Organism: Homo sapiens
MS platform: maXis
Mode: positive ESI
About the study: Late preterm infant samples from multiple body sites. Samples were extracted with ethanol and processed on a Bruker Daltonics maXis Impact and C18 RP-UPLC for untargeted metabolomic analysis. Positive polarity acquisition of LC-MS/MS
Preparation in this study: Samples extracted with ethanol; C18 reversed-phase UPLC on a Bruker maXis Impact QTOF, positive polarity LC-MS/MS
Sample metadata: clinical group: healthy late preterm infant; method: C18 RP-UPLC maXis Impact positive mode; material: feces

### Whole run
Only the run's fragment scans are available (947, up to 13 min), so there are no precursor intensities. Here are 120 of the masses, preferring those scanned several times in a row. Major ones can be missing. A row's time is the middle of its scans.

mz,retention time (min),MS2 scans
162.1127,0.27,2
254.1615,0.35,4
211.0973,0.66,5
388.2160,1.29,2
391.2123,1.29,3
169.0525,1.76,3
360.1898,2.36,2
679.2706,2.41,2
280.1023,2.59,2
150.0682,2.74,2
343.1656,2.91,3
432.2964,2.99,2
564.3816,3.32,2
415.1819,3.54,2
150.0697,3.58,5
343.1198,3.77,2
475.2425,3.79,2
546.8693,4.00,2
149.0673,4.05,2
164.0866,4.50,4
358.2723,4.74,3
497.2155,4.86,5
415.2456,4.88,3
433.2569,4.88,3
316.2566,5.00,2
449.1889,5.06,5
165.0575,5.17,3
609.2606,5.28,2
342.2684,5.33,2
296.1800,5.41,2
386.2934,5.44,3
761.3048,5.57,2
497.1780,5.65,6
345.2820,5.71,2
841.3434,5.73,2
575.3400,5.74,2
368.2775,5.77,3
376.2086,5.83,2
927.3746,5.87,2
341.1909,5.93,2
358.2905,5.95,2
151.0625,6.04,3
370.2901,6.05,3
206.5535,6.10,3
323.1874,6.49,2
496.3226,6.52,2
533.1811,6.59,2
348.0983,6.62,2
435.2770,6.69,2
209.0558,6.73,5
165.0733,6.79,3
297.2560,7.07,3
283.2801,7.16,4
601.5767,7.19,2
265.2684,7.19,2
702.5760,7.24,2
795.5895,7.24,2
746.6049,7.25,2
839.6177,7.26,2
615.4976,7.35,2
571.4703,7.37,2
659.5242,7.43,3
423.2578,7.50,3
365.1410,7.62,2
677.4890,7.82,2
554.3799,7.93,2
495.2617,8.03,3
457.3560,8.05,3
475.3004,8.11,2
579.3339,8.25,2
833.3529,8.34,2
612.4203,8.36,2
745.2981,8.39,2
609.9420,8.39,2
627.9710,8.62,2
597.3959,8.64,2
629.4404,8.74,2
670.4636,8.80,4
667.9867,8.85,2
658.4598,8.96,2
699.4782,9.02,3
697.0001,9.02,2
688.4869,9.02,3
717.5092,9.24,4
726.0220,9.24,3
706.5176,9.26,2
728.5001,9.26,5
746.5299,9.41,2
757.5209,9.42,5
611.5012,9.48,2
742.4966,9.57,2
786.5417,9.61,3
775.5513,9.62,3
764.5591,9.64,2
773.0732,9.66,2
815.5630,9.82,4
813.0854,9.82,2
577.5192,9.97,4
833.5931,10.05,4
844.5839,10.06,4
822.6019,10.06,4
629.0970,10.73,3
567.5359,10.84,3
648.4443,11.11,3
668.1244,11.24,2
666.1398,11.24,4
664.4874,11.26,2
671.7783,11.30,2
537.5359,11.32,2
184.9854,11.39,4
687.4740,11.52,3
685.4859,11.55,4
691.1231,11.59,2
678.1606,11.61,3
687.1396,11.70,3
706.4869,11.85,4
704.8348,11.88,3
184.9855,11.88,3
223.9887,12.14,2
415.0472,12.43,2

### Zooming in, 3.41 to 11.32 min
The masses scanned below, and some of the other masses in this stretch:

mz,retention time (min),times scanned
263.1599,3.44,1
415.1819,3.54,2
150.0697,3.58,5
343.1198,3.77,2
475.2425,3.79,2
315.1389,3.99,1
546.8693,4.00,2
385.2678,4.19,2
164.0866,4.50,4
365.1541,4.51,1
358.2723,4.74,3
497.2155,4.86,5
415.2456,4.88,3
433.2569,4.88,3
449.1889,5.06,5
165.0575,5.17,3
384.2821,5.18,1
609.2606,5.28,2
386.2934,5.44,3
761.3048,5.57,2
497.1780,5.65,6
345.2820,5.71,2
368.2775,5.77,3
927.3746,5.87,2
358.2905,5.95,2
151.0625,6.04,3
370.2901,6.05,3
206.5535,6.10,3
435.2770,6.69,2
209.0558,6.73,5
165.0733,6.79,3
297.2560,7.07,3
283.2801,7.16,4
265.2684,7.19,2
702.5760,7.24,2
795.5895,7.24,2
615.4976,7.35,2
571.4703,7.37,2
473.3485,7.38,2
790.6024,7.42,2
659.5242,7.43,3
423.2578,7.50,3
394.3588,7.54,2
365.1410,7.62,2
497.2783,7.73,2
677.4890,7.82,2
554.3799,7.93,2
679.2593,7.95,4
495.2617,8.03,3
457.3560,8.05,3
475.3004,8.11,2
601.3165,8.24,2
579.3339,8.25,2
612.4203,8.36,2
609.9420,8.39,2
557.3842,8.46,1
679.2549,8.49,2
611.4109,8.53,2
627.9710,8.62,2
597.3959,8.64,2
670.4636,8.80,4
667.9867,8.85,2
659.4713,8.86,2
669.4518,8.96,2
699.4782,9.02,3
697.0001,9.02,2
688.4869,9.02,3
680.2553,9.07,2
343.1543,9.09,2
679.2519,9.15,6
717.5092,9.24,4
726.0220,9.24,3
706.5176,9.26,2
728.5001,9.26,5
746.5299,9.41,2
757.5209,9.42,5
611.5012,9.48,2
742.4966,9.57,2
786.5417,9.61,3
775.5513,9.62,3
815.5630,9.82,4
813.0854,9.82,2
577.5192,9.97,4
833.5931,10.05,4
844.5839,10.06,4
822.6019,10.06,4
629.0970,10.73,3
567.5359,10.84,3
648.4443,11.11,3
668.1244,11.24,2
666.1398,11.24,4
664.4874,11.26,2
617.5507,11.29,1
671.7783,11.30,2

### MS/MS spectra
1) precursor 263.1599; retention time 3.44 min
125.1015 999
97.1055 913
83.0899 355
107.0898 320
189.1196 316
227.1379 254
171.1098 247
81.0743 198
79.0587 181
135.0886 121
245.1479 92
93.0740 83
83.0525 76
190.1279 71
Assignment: Tentative composition C14H24NaO3+. This spectrum alone may not be enough to confirm it. Some main peaks are unassigned, so the spectrum may be mixed.

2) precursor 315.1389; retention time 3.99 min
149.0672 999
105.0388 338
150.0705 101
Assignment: Ranked ion formulas (unconfirmed): C14H23N2O4S+, score 0.09. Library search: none.

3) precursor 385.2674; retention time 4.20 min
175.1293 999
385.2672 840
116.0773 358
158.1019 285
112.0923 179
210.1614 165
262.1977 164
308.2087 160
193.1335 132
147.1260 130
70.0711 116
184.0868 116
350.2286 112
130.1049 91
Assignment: Neutral losses: H2O + NH3 to 350.2286. Low-mass fragments fit 147.1260 C5H15N4O+. Formula: undetermined. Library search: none.

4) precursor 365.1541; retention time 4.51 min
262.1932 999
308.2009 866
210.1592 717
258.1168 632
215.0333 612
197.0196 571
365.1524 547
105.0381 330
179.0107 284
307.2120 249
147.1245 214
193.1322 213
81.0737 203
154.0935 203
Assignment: Low-mass fragments fit 147.1245 C5H15N4O+. Formula: undetermined. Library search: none.

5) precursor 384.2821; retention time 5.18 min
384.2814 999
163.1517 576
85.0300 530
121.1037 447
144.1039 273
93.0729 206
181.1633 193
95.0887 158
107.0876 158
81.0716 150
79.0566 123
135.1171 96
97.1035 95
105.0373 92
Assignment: Low-mass fragments fit 144.1039 C7H14NO2+, 107.0876 C8H11+, 85.0300 C4H5O2+, 81.0716 C6H9+. Formula: undetermined. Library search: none.

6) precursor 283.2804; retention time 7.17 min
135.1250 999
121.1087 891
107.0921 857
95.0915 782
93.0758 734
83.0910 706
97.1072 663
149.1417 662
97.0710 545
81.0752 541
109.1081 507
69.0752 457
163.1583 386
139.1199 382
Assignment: Formula: undetermined. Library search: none.

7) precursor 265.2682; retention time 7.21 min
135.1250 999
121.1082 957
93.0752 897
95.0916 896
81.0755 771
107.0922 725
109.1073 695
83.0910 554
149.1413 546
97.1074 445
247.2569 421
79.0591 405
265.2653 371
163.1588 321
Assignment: Neutral losses: H2O to 247.2569. Formula: undetermined. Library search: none.

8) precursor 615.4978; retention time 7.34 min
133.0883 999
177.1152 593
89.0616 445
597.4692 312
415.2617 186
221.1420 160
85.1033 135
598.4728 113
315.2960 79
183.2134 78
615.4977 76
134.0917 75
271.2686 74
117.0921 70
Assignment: Low-mass fragments fit 89.0616 C4H9O2+. Often a marker: 89.0616 (polyethylene glycol unit); isomers are possible. Formula: undetermined. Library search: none.

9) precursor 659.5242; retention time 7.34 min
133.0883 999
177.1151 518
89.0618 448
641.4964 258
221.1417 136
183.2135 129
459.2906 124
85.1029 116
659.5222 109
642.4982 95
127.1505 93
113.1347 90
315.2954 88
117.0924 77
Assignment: Low-mass fragments fit 89.0618 C4H9O2+, 85.1029 C6H13+. Often a marker: 89.0618 (polyethylene glycol unit); isomers are possible. Formula: undetermined. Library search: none.

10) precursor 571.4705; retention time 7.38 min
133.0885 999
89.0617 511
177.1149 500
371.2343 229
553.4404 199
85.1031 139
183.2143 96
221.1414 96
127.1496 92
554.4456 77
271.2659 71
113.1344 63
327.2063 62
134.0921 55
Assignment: Low-mass fragments fit 127.1496 C9H19+, 113.1344 C8H17+, 89.0617 C4H9O2+, 85.1031 C6H13+. Often a marker: 89.0617 (polyethylene glycol unit); isomers are possible. Formula: undetermined. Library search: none.

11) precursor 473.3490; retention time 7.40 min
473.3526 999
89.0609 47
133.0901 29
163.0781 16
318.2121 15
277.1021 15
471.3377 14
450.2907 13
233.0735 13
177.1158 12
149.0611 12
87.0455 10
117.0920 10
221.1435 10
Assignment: Low-mass fragments fit 89.0609 C4H9O2+, 87.0455 C4H7O2+. Often a marker: 89.0609 (polyethylene glycol unit); isomers are possible. Formula: undetermined. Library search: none.

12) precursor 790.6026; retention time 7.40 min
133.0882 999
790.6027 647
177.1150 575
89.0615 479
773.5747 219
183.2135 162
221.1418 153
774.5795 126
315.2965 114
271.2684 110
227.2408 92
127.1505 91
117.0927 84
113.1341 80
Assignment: Neutral losses: NH3 to 773.5747. Low-mass fragments fit 113.1341 C8H17+, 89.0615 C4H9O2+. Often a marker: 89.0615 (polyethylene glycol unit); isomers are possible. Formula: undetermined. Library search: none.

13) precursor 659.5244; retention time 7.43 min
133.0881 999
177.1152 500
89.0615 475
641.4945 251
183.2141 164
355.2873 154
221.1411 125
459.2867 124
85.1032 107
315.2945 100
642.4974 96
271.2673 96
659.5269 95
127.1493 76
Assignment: Tentative composition C39H72NaO6+.
Assigned peaks: 85.1032: C6H13+; 127.1493: C9H19+; 355.2873: C21H39O4+; 659.5269: C39H72NaO6+ (precursor)

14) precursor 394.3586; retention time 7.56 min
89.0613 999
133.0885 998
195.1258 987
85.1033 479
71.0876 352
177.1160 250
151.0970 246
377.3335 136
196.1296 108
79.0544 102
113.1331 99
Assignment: Neutral losses: NH3 to 377.3335. Low-mass fragments fit 113.1331 C8H17+, 89.0613 C4H9O2+. Often a marker: 89.0613 (polyethylene glycol unit); isomers are possible. Formula: undetermined. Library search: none.

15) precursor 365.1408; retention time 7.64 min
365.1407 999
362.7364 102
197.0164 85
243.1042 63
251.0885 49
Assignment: Tentative composition C20H22NaO5+. A better scan would help confirm this.

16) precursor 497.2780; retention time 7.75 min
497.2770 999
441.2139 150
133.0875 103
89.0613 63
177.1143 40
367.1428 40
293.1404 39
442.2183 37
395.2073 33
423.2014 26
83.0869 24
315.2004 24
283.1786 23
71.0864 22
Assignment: Tentative composition C24H42NaO9+. A better scan would help confirm this. Confidence 0.69.
Assigned peaks: 71.0864: C5H11+; 83.0869: C6H11+; 89.0613: C4H9O2+; 133.0875: C6H13O3+; 177.1143: C8H17O4+; 283.1786: C12H27O7+; 423.2014: C20H32NaO8+ loss of C4H10O; 441.2139: C20H34NaO9+ loss of C4H8; 497.2770: C24H42NaO9+ (precursor)

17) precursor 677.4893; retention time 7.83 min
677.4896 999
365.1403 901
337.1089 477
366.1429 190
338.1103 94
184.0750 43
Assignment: Tentative composition C34H70NaO11+. Another ion of the same compound would help confirm this.

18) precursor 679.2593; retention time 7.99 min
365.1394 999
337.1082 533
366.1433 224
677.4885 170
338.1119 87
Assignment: Ranked ion formulas (unconfirmed): C33H43O15+, score 0.44. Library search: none.

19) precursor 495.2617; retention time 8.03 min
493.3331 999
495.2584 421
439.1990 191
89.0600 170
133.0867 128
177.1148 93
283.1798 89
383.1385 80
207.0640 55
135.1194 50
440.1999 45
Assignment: Tentative composition C30H40O4P+. A better scan would help confirm this.

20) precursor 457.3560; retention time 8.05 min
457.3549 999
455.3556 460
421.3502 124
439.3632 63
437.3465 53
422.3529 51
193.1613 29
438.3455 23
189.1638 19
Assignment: Tentative composition C30H47O3+. The selected precursor is its M+2 isotope peak. Confidence 0.62.

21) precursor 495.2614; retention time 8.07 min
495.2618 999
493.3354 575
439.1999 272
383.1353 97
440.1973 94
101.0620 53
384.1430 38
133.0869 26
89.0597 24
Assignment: Tentative composition C30H40O4P+. A better scan would help confirm this.

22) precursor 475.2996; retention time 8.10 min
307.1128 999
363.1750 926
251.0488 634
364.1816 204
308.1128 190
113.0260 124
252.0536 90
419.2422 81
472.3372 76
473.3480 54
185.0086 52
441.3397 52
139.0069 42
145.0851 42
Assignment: C28H44O4P+; most likely C28H43O4P as [M+H]+. No structure assigned. Confidence 0.89. Class: Organic phosphoric acids and derivatives.
Assigned peaks: 307.1128: C16H20O4P+; 363.1750: C20H28O4P+

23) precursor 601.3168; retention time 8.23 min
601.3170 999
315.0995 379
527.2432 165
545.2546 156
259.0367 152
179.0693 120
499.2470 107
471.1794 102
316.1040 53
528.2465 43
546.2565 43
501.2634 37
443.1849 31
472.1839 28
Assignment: C28H51NaO10P+; most likely C28H51O10P as [M+Na]+. No structure assigned. A better scan would help confirm this. Confidence 0.78.
Assigned peaks: 471.1794: C20H33NaO9P+; 527.2432: C24H41NaO9P+ loss of C4H10O; 545.2546: C24H43NaO10P+ loss of C4H8; 601.3170: C28H51NaO10P+ (precursor)

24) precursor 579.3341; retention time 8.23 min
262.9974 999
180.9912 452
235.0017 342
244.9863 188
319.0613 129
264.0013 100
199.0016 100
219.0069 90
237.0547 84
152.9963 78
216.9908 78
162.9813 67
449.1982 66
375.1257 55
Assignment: Appears at about the same time as scan 23, and together they fit one molecule, C28H51O10P, as [M+Na]+ there and [M+H]+ here. That would make the ion C28H52O10P+.

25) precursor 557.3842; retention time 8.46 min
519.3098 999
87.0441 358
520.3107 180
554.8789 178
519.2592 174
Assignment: Tentative composition C34H53O6+. Some main peaks are unassigned, so the spectrum may be mixed.

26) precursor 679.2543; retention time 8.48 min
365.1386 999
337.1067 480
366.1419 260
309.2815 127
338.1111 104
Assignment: Ranked ion formulas (unconfirmed): C40H39O10+, score 0.16. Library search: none.

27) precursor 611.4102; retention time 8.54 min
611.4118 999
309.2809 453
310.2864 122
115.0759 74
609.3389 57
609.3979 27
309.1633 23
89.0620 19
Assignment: Ranked ion formulas (unconfirmed): C41H55O4+, score 0.11. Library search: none.

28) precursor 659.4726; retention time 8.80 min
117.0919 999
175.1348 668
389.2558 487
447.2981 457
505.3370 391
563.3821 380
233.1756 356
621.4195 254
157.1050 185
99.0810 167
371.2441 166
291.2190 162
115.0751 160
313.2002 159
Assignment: Ranked ion formulas (unconfirmed): C36H67O10+, score 0.17. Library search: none.

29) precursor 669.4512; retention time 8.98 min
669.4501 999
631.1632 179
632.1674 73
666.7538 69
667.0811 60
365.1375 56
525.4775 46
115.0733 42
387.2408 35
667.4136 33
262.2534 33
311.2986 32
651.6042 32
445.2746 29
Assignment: Tentative composition C35H67NaO8P+. Another ion of the same compound would help confirm this.

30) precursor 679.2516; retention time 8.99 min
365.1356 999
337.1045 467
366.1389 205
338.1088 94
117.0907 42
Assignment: Ranked ion formulas (unconfirmed): C40H39O10+, score 0.15. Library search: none.

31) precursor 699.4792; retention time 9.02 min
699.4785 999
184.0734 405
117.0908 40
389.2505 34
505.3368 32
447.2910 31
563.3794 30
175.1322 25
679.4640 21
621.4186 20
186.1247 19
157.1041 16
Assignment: Tentatively the lipid PC 30:4 (C38H68NO8P, [M+H]+). The selected precursor is its M+1 isotope peak. Confidence 0.57.

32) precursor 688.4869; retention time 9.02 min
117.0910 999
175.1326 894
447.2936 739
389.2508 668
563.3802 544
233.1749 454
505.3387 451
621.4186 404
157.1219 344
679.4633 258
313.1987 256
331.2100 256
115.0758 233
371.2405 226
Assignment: Formula: undetermined. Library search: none.

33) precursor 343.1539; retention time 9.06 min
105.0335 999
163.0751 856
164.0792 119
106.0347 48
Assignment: [M+H]+ of C20H22O5; best candidate, uncertain: Di(propylene glycol) dibenzoate, CC(COCC(C)OC(=O)c1ccccc1)OC(=O)c1ccccc1. Confidence 0.61.
Assigned peaks: 105.0335: C7H5O+; 163.0751: C10H11O2+
Candidates for C20H22O5 [M+H]+, with the chance of each: Di(propylene glycol) dibenzoate, CC(COCC(C)OC(=O)c1ccccc1)OC(=O)c1ccccc1 0.61; 2-(2-benzoyloxypropoxy)propyl benzoate, CC(COC(=O)c1ccccc1)OCC(C)OC(=O)c1ccccc1 0.11; 3-(3-benzoyloxypropoxy)propyl benzoate, O=C(OCCCOCCCOC(=O)c1ccccc1)c1ccccc1 0.10; 2-(1-benzoyloxypropan-2-yloxy)propyl benzoate, CC(COC(=O)c1ccccc1)OC(C)COC(=O)c1ccccc1 0.09; none of these 0.09

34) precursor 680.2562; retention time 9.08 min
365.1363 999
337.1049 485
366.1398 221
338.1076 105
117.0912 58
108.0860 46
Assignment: Ranked ion formulas (unconfirmed): C32H42NO15+, score 0.23. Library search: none.

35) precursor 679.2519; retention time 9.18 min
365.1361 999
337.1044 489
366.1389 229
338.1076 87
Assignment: Ranked ion formulas (unconfirmed): C40H39O10+, score 0.11. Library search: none.

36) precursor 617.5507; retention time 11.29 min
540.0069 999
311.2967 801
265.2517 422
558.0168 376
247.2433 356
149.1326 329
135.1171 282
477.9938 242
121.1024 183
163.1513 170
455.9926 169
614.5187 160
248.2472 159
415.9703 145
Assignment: Low-mass fragments fit 121.1024 C9H13+. Formula: undetermined. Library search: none.

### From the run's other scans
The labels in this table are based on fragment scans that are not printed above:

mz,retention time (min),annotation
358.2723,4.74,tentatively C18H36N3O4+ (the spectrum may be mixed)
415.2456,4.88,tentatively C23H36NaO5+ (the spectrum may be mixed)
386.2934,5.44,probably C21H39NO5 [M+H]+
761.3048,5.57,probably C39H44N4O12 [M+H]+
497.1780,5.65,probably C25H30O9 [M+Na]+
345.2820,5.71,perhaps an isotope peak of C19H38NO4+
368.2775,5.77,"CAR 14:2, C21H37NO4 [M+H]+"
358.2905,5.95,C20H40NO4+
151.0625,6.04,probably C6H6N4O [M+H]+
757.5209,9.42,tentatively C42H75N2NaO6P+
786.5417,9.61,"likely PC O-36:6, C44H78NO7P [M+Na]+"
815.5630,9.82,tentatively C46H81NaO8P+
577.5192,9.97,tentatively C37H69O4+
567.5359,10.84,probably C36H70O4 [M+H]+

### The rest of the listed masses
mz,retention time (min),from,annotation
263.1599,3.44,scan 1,tentatively C14H24NaO3+ (the spectrum may be mixed)
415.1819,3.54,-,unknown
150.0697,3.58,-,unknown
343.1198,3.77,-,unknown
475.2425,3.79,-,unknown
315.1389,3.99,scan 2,unknown
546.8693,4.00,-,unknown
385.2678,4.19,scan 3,unknown
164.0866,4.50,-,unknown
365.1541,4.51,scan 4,unknown
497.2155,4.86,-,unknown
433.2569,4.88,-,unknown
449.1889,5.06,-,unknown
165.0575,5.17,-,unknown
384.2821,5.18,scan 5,unknown
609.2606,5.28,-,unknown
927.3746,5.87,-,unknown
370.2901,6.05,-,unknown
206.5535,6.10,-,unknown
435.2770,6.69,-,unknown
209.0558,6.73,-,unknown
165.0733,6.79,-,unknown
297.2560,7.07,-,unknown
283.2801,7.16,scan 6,unknown
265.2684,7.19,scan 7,unknown
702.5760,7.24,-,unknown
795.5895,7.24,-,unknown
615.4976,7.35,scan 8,unknown
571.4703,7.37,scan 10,unknown
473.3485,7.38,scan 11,unknown
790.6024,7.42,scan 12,unknown
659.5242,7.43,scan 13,tentatively C39H72NaO6+
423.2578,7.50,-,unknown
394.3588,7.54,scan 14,unknown
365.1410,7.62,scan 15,tentatively C20H22NaO5+
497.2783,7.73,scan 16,tentatively C24H42NaO9+
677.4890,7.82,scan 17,tentatively C34H70NaO11+
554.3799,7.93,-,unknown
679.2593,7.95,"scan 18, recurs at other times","unknown (perhaps background, or a peak's tail)"
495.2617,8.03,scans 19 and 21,tentatively C30H40O4P+
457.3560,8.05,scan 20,perhaps an isotope peak of C30H47O3+
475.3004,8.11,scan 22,probably C28H43O4P [M+H]+
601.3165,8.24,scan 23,probably C28H51O10P [M+Na]+
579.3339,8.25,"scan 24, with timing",probably [M+H]+ of the molecule that gives 601.3165 (C28H51O10P)
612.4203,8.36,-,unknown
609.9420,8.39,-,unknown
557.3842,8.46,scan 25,tentatively C34H53O6+ (the spectrum may be mixed)
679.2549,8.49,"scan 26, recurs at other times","unknown (perhaps background, or a peak's tail)"
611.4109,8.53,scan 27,unknown
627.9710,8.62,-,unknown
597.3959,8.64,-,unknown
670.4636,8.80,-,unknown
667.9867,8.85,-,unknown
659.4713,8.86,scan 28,unknown
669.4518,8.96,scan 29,tentatively C35H67NaO8P+
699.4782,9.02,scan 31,perhaps an isotope peak of C38H69NO8P+
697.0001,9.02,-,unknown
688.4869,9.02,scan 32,unknown
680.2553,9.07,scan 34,unknown
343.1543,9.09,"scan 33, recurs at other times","tentatively Di(propylene glycol) dibenzoate, C20H22O5 [M+H]+, usually a lab contaminant (perhaps background, or a peak's tail)"
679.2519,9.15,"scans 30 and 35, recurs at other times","unknown (perhaps background, or a peak's tail)"
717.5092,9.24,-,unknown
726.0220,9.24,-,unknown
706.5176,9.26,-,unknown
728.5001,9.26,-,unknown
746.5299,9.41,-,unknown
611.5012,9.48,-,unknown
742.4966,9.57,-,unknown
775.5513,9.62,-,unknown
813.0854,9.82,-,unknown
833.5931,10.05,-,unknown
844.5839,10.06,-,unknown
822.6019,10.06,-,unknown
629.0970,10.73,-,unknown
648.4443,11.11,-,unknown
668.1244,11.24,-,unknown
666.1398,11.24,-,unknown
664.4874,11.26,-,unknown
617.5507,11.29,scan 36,unknown
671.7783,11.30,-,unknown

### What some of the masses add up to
- At 8.24 min, 2 masses probably come from one molecule, C28H51O10P: 601.3165 [M+Na]+ and 579.3339 [M+H]+.